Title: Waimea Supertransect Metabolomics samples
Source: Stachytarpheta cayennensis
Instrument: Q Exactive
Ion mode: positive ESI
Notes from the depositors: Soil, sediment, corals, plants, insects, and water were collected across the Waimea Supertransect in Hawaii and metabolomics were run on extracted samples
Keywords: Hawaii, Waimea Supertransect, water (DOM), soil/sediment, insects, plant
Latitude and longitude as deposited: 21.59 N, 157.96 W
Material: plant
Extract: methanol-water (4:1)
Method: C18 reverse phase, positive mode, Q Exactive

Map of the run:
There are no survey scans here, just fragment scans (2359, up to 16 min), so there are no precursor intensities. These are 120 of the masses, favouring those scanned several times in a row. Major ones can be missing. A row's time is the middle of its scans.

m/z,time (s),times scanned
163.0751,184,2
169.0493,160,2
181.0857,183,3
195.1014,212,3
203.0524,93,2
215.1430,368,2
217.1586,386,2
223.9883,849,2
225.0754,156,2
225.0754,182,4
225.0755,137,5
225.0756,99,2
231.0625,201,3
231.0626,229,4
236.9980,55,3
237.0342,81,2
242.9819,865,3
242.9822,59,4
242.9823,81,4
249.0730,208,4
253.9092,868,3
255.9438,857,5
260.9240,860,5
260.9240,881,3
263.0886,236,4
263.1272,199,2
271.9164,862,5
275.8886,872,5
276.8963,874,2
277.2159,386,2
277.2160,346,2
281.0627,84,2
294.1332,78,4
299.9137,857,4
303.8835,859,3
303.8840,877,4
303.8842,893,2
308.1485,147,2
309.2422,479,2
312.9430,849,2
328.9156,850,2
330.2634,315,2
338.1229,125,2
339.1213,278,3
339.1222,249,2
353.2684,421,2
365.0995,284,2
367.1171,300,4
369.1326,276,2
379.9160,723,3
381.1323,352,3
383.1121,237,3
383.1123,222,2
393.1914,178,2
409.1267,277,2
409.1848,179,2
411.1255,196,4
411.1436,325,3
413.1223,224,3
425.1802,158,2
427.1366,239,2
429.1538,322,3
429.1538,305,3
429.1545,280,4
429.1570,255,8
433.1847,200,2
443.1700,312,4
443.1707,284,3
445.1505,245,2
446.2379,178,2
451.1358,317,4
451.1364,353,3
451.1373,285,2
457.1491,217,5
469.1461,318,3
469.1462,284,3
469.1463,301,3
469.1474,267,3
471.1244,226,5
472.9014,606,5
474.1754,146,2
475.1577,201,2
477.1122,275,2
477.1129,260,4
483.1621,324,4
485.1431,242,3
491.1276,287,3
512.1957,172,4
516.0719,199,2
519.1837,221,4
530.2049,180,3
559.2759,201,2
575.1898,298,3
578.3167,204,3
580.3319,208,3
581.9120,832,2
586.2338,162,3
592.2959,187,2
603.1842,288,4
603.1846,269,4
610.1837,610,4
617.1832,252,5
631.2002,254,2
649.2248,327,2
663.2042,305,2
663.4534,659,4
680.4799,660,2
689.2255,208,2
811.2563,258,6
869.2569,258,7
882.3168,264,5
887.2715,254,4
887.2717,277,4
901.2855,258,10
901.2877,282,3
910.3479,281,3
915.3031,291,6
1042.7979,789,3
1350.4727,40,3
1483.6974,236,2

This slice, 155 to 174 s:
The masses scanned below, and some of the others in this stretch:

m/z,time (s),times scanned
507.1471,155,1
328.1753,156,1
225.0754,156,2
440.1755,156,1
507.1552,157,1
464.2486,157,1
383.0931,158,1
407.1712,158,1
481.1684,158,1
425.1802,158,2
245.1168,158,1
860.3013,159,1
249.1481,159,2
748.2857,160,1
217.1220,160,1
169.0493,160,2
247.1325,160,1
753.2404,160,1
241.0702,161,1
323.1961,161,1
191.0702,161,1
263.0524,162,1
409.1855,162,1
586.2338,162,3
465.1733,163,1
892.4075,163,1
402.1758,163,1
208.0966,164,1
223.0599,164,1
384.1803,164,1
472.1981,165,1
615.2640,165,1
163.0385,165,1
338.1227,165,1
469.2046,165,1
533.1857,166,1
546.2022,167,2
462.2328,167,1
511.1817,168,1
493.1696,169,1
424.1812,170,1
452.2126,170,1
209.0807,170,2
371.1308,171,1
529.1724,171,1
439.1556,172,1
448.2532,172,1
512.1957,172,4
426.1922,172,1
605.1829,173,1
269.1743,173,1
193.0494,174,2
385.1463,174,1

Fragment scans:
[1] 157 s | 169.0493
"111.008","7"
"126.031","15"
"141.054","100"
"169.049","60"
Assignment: Ion C8H9O4+, likely [M+H]+ of C8H8O4; structure open.
Peak formulas, by exact mass: 169.049 C8H9O4+ (precursor); 141.054 C7H9O3+ (loss of CO); 126.031 C6H6O3+•; 111.008 C5H3O3+ (loss of C3H6O)

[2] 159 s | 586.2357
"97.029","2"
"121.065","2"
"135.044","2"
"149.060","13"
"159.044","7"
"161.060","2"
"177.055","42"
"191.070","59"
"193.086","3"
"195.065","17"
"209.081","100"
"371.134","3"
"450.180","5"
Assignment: Ion C23H40NO16+, likely [M+NH4]+ of C23H36O16; structure open. Likely class: Prenol lipids.
Peak formulas, by exact mass: 209.081 C11H13O4+; 195.065 C10H11O4+; 191.070 C11H11O3+; 177.055 C10H9O3+; 159.044 C10H7O2+; 149.060 C9H9O2+
Ranked candidates for C23H36O16 [M+NH4]+: COC(=O)C1=COC(OC2OC(COC3OC(CO)C(O)C(O)C3O)C(O)C(O)C2O)C2C(C)(O)CCC12O 12%; COC(=O)C1=COC(OC2OC(COC3OC(CO)C(O)C(O)C3O)C(O)C(O)C2O)C2C(C)C(O)CC12O 6%; something else 82%

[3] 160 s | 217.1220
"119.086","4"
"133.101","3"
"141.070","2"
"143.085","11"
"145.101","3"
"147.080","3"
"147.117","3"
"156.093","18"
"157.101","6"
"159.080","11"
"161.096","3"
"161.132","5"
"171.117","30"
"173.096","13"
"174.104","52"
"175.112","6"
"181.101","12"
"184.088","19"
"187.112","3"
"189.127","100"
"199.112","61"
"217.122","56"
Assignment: Composition C14H17O2+; not identified further. Possibly formed in the source.
Peak formulas, by exact mass: 217.122 C14H17O2+ (precursor); 199.112 C14H15O+ (loss of H2O); 189.127 C13H17O+ (loss of CO); 184.088 C13H12O+•; 181.101 C14H13+ (loss of 2 H2O); 175.112 C12H15O+ (loss of C2H2O); 174.104 C12H14O+•; 173.096 C12H13O+ (loss of C2H4O); 171.117 C13H15+ (loss of CH2O2); 161.132 C12H17+ (loss of C2O2); 159.080 C11H11O+ (loss of C3H6O); 157.101 C12H13+ (loss of C2H4O2); 156.093 C12H12+•; 143.085 C11H11+ (loss of C3H6O2); 119.086 C9H11+ (loss of C5H6O2)

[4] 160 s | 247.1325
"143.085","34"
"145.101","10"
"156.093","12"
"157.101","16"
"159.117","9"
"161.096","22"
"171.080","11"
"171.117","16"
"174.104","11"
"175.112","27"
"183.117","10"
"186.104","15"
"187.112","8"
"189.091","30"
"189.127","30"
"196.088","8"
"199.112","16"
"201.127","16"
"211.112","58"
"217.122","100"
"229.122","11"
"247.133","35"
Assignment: Composition C15H19O3+; not identified further.
Peak formulas, by exact mass: 247.133 C15H19O3+ (precursor); 229.122 C15H17O2+ (loss of H2O); 217.122 C14H17O2+ (loss of CH2O); 211.112 C15H15O+ (loss of 2 H2O); 201.127 C14H17O+ (loss of CH2O2); 199.112 C14H15O+ (loss of CH4O2); 189.127 C13H17O+ (loss of C2H2O2); 189.091 C12H13O2+ (loss of C3H6O); 187.112 C13H15O+ (loss of C2H4O2); 186.104 C13H14O+•; 183.117 C14H15+ (loss of CH2O2 + H2O); 175.112 C12H15O+ (loss of C3H4O2); 174.104 C12H14O+•; 171.117 C13H15+ (loss of C2H4O3); 171.080 C12H11O+ (loss of C3H8O2); 161.096 C11H13O+ (loss of C4H6O2); 159.117 C12H15+ (loss of C3H4O3); 157.101 C12H13+ (loss of C3H6O3); 156.093 C12H12+•; 145.101 C11H13+ (loss of C4H6O3); 143.085 C11H11+ (loss of C4H8O3)

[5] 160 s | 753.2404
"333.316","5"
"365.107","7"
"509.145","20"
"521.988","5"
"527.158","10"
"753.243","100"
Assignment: Composition C29H46NaO21+; not identified further. A better scan would help confirm this.

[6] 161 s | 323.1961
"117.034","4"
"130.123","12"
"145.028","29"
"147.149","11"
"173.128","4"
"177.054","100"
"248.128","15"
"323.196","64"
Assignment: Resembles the [M+H]+ spectrum of Feruloylputrescine (COc1cc(C=CC(=O)NCCCCN)ccc1O, m/z 265.1547); the precursor differs by +C3H6O. Ion C17H27N2O4+, neutral C17H26N2O4. The link is tentative.
Peak formulas, by exact mass: 323.196 C17H27N2O4+ (precursor); 248.128 C14H18NO3+ (loss of C3H9NO); 177.054 C10H9O3+ (loss of C7H18N2O); 173.128 C8H17N2O2+ (loss of C9H10O2); 147.149 C7H19N2O+ (loss of C10H8O3); 145.028 C9H5O2+; 130.123 C7H16NO+ (loss of C10H11NO3); 117.034 C8H5O+

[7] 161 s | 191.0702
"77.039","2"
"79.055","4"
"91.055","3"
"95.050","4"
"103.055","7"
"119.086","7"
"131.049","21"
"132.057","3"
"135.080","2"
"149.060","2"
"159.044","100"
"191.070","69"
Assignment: Level 3: related to the [M+H-H2O]+ ion of Sinapyl alcohol, COc1cc(C=CCO)cc(OC)c1O, with -H2 (-2.0157 Da). Ion formula C11H11O3+. Treat the relationship as a lead only.
Peak formulas, by exact mass: 191.070 C11H11O3+ (precursor); 159.044 C10H7O2+ (loss of CH4O); 149.060 C9H9O2+ (loss of C2H2O); 135.080 C9H11O+ (loss of C2O2); 131.049 C9H7O+ (loss of C2H4O2); 119.086 C9H11+ (loss of C2O3); 103.055 C8H7+ (loss of C3H4O3); 95.050 C6H7O+ (loss of C5H4O2); 91.055 C7H7+ (loss of C4H4O3); 79.055 C6H7+ (loss of C5H4O3); 77.039 C6H5+ (loss of C5H6O3)

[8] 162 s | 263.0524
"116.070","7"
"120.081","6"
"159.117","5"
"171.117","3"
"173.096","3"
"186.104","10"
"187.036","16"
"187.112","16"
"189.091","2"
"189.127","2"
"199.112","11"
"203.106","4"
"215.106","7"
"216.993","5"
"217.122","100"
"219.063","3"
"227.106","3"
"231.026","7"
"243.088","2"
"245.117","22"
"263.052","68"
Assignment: Likely inorganic or metal-containing ion. A better scan would help confirm this.

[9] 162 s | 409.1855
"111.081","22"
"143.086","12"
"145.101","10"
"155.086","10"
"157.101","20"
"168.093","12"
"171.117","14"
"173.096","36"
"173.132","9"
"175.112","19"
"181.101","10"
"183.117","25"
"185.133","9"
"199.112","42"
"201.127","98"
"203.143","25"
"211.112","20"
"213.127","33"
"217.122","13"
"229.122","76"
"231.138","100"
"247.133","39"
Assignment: Composition C21H29O8+; not identified further.
Peak formulas, by exact mass: 247.133 C15H19O3+ (loss of C6H10O5); 231.138 C15H19O2+ (loss of C6H10O6); 229.122 C15H17O2+ (loss of C6H12O6); 217.122 C14H17O2+ (loss of C7H12O6); 213.127 C15H17O+ (loss of C6H12O7); 211.112 C15H15O+ (loss of C6H14O7); 203.143 C14H19O+; 201.127 C14H17O+; 199.112 C14H15O+; 185.133 C14H17+; 183.117 C14H15+; 181.101 C14H13+; 175.112 C12H15O+; 173.132 C13H17+; 173.096 C12H13O+; 171.117 C13H15+; 168.093 C13H12+•; 157.101 C12H13+; 155.086 C12H11+; 145.101 C11H13+; 143.086 C11H11+; 111.081 C7H11O+
Ranked candidates: CC1=C(COC2OC(CO)C(O)C(O)C2O)C2=C(C)C3(CC3)C(C)(O)C(=O)C2=C1 as [M+H]+ (in silico) 7%; Cc1c(CCOC2OC(CO)C(O)C(O)C2O)c(CO)cc2c1C(=O)C(C)(C)C2O as [M+H-H2O]+ 5%; CC1=C(COC2COC(O)(CO)C(O)C2O)C2=C(C)C3(CC3)C(C)(O)C(=O)C2=C1 as [M+H]+ 3%; something else 85%

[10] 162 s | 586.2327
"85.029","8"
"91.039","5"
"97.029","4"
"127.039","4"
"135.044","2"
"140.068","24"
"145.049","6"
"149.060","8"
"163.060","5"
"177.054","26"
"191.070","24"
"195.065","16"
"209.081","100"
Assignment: Ion C23H40NO16+, likely [M+NH4]+ of C23H36O16; structure open. Likely class: Prenol lipids.
Peak formulas, by exact mass: 209.081 C11H13O4+; 195.065 C10H11O4+; 191.070 C11H11O3+; 177.054 C10H9O3+; 163.060 C6H11O5+; 149.060 C9H9O2+; 145.049 C6H9O4+; 127.039 C6H7O3+; 97.029 C5H5O2+; 91.039 C3H7O3+; 85.029 C4H5O2+
Ranked candidates for C23H36O16 [M+NH4]+: COC(=O)C1=COC(OC2OC(COC3OC(CO)C(O)C(O)C3O)C(O)C(O)C2O)C2C(C)(O)CCC12O 12%; COC(=O)C1=COC(OC2OC(COC3OC(CO)C(O)C(O)C3O)C(O)C(O)C2O)C2C(C)C(O)CC12O 6%; something else 82%

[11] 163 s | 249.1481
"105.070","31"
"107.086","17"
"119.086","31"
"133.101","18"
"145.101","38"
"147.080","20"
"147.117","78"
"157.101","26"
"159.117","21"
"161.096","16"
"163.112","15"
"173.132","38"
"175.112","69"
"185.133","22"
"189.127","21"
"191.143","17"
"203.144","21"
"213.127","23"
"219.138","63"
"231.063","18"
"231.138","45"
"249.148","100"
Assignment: Composition C15H21O3+; not identified further.
Peak formulas, by exact mass: 249.148 C15H21O3+ (precursor); 231.138 C15H19O2+ (loss of H2O); 219.138 C14H19O2+ (loss of CH2O); 213.127 C15H17O+ (loss of 2 H2O); 203.144 C14H19O+ (loss of CH2O2); 191.143 C13H19O+ (loss of C2H2O2); 189.127 C13H17O+ (loss of C2H4O2); 185.133 C14H17+ (loss of CH2O2 + H2O); 175.112 C12H15O+ (loss of C3H6O2); 173.132 C13H17+ (loss of C2H4O3); 163.112 C11H15O+ (loss of C4H6O2); 161.096 C11H13O+ (loss of C4H8O2); 159.117 C12H15+ (loss of C3H6O3); 157.101 C12H13+ (loss of C3H8O3); 147.117 C11H15+ (loss of C4H6O3); 147.080 C10H11O+ (loss of C5H10O2); 145.101 C11H13+ (loss of C4H8O3); 133.101 C10H13+ (loss of C5H8O3); 119.086 C9H11+ (loss of C6H10O3); 107.086 C8H11+ (loss of C7H10O3); 105.070 C8H9+ (loss of C7H12O3)

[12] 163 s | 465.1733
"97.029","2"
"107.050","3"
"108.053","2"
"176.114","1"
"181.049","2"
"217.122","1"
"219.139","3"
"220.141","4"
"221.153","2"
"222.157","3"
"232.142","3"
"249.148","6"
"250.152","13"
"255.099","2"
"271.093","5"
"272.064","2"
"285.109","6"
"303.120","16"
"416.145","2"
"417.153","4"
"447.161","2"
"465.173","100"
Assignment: Ion formula probably C21H30NaO10+.
Peak formulas, by exact mass: 465.173 C21H30NaO10+ (precursor); 447.161 C21H28NaO9+ (loss of H2O); 417.153 C20H26NaO8+ (loss of CH4O2); 303.120 C15H20NaO5+ (loss of C6H10O5); 285.109 C15H18NaO4+ (loss of C6H12O6); 271.093 C14H16NaO4+ (loss of C7H14O6); 255.099 C14H16NaO3+; 249.148 C15H21O3+; 221.153 C14H21O2+; 219.139 C14H19O2+; 217.122 C14H17O2+; 181.049 C9H9O4+; 107.050 C7H7O+; 97.029 C5H5O2+

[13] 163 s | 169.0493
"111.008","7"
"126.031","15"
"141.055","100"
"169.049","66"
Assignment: Ion C8H9O4+, likely [M+H]+ of C8H8O4; structure open.
Peak formulas, by exact mass: 169.049 C8H9O4+ (precursor); 141.055 C7H9O3+ (loss of CO); 126.031 C6H6O3+•; 111.008 C5H3O3+ (loss of C3H6O)

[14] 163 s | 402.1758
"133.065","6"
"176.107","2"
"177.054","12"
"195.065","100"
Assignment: Ion formula probably C18H28NO9+.
Peak formulas, by exact mass: 195.065 C10H11O4+; 177.054 C10H9O3+; 133.065 C9H9O+

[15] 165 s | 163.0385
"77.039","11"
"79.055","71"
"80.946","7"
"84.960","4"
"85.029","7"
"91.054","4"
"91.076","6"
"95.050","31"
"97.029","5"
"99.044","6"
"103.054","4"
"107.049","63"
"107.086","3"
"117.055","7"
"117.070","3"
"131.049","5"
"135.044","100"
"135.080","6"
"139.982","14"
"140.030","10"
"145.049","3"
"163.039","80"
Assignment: Composition C9H7O3+; not identified further.
Peak formulas, by exact mass: 163.039 C9H7O3+ (precursor); 135.044 C8H7O2+ (loss of CO); 107.049 C7H7O+ (loss of C2O2); 97.029 C5H5O2+ (loss of C4H2O); 79.055 C6H7+ (loss of C3O3); 77.039 C6H5+ (loss of C3H2O3)

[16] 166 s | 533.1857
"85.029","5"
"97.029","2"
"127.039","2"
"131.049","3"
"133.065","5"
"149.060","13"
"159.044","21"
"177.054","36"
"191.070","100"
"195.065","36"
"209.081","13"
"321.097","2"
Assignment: Composition C23H33O14+; not identified further. Likely class: Prenol lipids.
Peak formulas, by exact mass: 209.081 C11H13O4+; 195.065 C10H11O4+; 191.070 C11H11O3+; 177.054 C10H9O3+; 159.044 C10H7O2+; 149.060 C9H9O2+; 133.065 C9H9O+; 85.029 C4H5O2+

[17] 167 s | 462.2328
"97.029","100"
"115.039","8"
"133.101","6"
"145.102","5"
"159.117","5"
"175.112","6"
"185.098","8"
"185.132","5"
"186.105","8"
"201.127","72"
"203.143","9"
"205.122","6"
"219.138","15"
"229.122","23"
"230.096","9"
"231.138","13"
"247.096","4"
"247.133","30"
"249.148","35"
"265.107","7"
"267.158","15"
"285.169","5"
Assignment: Ion formula probably C21H36NO10+. Another ion of the same compound would help confirm this.
Peak formulas, by exact mass: 285.169 C15H25O5+ (loss of C6H11NO5); 249.148 C15H21O3+; 247.133 C15H19O3+; 247.096 C14H15O4+; 231.138 C15H19O2+; 230.096 C17H12N+; 229.122 C15H17O2+; 219.138 C14H19O2+; 205.122 C13H17O2+; 203.143 C14H19O+; 201.127 C14H17O+; 185.132 C14H17+; 175.112 C12H15O+; 159.117 C12H15+; 145.102 C11H13+; 133.101 C10H13+; 115.039 C5H7O3+; 97.029 C5H5O2+

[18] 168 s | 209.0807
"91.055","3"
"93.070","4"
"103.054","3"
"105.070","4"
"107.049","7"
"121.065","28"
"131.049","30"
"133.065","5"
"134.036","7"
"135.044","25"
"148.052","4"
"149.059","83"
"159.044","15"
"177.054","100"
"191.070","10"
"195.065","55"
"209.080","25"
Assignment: Composition C11H13O4+; not identified further. Possibly formed in the source.
Peak formulas, by exact mass: 209.080 C11H13O4+ (precursor); 195.065 C10H11O4+ (loss of CH2); 191.070 C11H11O3+ (loss of H2O); 177.054 C10H9O3+ (loss of CH4O); 159.044 C10H7O2+; 149.059 C9H9O2+ (loss of C2H4O2); 135.044 C8H7O2+ (loss of C3H6O2); 133.065 C9H9O+ (loss of C2H4O3); 131.049 C9H7O+ (loss of C2H6O3); 121.065 C8H9O+ (loss of C3H4O3); 107.049 C7H7O+ (loss of C4H6O3); 105.070 C8H9+ (loss of C3H4O4)

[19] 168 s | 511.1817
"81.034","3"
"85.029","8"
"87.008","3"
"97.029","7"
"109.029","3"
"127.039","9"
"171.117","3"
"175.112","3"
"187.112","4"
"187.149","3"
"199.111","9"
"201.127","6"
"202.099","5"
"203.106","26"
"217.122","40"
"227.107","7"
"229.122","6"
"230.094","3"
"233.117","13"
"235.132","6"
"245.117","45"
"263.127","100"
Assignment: Composition C24H31O12+; not identified further.
Peak formulas, by exact mass: 263.127 C15H19O4+; 245.117 C15H17O3+; 235.132 C14H19O3+; 233.117 C14H17O3+; 229.122 C15H17O2+; 227.107 C15H15O2+; 217.122 C14H17O2+; 203.106 C13H15O2+; 201.127 C14H17O+; 187.112 C13H15O+; 127.039 C6H7O3+; 97.029 C5H5O2+; 85.029 C4H5O2+

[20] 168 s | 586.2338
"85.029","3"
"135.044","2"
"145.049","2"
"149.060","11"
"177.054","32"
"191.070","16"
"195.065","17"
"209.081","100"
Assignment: Ion C23H40NO16+, likely [M+NH4]+ of C23H36O16; structure open. Likely class: Prenol lipids.
Peak formulas, by exact mass: 209.081 C11H13O4+; 195.065 C10H11O4+; 191.070 C11H11O3+; 177.054 C10H9O3+; 149.060 C9H9O2+
Ranked candidates for C23H36O16 [M+NH4]+: COC(=O)C1=COC(OC2OC(COC3OC(CO)C(O)C(O)C3O)C(O)C(O)C2O)C2C(C)(O)CCC12O 12%; COC(=O)C1=COC(OC2OC(COC3OC(CO)C(O)C(O)C3O)C(O)C(O)C2O)C2C(C)C(O)CC12O 6%; something else 82%

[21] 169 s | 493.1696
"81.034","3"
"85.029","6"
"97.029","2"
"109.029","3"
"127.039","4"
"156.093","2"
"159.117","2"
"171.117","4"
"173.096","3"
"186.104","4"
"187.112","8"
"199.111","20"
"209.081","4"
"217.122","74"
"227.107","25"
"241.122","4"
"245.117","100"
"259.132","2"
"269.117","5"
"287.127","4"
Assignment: Composition C24H29O11+; not identified further.
Peak formulas, by exact mass: 287.127 C17H19O4+; 269.117 C17H17O3+; 245.117 C15H17O3+; 227.107 C15H15O2+; 217.122 C14H17O2+; 199.111 C14H15O+; 187.112 C13H15O+; 127.039 C6H7O3+; 85.029 C4H5O2+

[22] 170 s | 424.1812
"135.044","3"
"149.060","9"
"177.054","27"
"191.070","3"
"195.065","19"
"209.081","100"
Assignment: Ion C17H30NO11+, likely [M+NH4]+ of C17H26O11; structure open. Likely class: Prenol lipids.
Peak formulas, by exact mass: 209.081 C11H13O4+; 195.065 C10H11O4+; 177.054 C10H9O3+; 149.060 C9H9O2+
Ranked candidates for C17H26O11 [M+NH4]+: Ipolamiide, COC(=O)C1=COC(OC2OC(CO)C(O)C(O)C2O)C2C(C)(O)CCC12O 29%; 5,9-epi-penstemoside, COC(=O)C1=COC(OC2OC(CO)C(O)C(O)C2O)C2C(C)CC(O)C12O 6%; Shanzhiside methyl ester, COC(=O)C1=COC(OC2OC(CO)C(O)C(O)C2O)C2C1C(O)CC2(C)O 6%; something else 59%

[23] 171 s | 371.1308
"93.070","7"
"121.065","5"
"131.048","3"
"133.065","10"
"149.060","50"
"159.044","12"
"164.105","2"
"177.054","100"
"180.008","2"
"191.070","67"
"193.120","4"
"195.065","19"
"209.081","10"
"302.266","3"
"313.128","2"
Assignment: Formula candidates: C15H24NaO9+, score 0.83. Top candidate: [M+Na]+ of C15H24O9. Assuming C15H24NaO9+: fragments: 209.081 C11H13O4+, 195.065 C10H11O4+, 193.120 C10H18NaO2+, 191.070 C11H11O3+, 177.054 C10H9O3+, 159.044 C10H7O2+, 149.060 C9H9O2+, 133.065 C9H9O+, 121.065 C8H9O+, 93.070 C7H9+.

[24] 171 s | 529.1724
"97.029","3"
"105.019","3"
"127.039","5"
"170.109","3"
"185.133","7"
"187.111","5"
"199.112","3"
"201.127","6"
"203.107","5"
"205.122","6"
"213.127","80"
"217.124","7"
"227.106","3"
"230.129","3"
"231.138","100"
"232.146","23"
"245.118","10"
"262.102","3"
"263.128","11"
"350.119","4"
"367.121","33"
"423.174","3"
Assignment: Losses from the precursor: C6H10O5 to 367.121. By mass alone: 127.039 C6H7O3+.

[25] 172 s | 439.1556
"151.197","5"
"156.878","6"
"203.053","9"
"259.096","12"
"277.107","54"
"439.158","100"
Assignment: Ion formula probably C19H28NaO10+. A better scan would help confirm this.
Peak formulas, by exact mass: 439.158 C19H28NaO10+ (precursor); 277.107 C15H17O5+; 203.053 C6H12NaO6+

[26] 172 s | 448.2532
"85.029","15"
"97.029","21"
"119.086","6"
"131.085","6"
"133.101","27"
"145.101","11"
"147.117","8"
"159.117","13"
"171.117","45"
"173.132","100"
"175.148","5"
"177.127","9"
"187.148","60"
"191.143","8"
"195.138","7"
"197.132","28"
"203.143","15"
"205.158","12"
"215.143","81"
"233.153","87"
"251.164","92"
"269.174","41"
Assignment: Ion C21H38NO9+, likely [M+NH4]+ of C21H34O9; structure open.
Peak formulas, by exact mass: 269.174 C15H25O4+ (loss of C6H13NO5); 251.164 C15H23O3+ (loss of C6H15NO6); 233.153 C15H21O2+; 215.143 C15H19O+; 205.158 C14H21O+; 203.143 C14H19O+; 197.132 C15H17+; 195.138 C12H19O2+; 191.143 C13H19O+; 187.148 C14H19+; 177.127 C12H17O+; 175.148 C13H19+; 173.132 C13H17+; 171.117 C13H15+; 159.117 C12H15+; 147.117 C11H15+; 145.101 C11H13+; 133.101 C10H13+; 131.085 C10H11+; 119.086 C9H11+; 97.029 C5H5O2+; 85.029 C4H5O2+

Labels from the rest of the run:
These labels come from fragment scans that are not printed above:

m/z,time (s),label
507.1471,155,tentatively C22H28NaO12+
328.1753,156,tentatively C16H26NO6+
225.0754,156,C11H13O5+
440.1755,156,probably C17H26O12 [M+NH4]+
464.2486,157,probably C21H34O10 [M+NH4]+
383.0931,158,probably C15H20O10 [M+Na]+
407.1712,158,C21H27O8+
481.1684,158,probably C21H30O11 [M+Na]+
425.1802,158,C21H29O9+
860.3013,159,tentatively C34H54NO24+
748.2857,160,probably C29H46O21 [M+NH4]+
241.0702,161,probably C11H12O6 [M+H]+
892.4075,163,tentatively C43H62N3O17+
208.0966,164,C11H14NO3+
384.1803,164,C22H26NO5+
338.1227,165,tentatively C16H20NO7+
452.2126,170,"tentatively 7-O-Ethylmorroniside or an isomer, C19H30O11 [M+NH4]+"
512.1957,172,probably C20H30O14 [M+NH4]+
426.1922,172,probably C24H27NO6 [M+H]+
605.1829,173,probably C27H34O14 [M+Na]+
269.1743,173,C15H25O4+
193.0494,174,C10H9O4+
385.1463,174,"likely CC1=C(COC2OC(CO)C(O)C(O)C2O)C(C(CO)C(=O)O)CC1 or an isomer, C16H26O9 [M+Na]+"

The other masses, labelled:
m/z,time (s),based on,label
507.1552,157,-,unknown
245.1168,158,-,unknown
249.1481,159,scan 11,C15H21O3+
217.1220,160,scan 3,C14H17O2+
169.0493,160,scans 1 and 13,probably C8H8O4 [M+H]+
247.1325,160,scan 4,C15H19O3+
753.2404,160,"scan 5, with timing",probably [M+Na]+ of the molecule that gives 748.2857 (C29H46O21)
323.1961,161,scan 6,probably C17H26N2O4 [M+H]+
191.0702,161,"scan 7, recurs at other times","C11H11O3+ (perhaps background, or a peak's tail)"
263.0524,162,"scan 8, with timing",probably [M+Na]+ of the molecule that gives 241.0702 (C11H12O6)
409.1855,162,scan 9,C21H29O8+
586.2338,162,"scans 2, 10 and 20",probably C23H36O16 [M+NH4]+
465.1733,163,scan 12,tentatively C21H30NaO10+
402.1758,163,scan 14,tentatively C18H28NO9+
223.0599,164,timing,probably [M+H-H2O]+ of the molecule that gives 241.0702 (C11H12O6)
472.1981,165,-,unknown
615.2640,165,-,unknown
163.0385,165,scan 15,C9H7O3+
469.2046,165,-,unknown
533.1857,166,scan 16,C23H33O14+
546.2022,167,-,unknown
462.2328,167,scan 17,tentatively C21H36NO10+
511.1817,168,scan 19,C24H31O12+
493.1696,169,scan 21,C24H29O11+
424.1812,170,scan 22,probably C17H26O11 [M+NH4]+
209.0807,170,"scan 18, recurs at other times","C11H13O4+ (perhaps background, or a peak's tail)"
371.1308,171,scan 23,unknown
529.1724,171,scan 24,unknown
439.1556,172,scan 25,tentatively C19H28NaO10+
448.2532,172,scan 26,probably C21H34O9 [M+NH4]+

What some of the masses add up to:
- At 160 s, 2 masses probably come from one molecule, C29H46O21: 748.2857 [M+NH4]+ and 753.2404 [M+Na]+.
- At 161 s, 3 masses probably come from one molecule, C11H12O6: 241.0702 [M+H]+, 263.0524 [M+Na]+ and 223.0599 [M+H-H2O]+.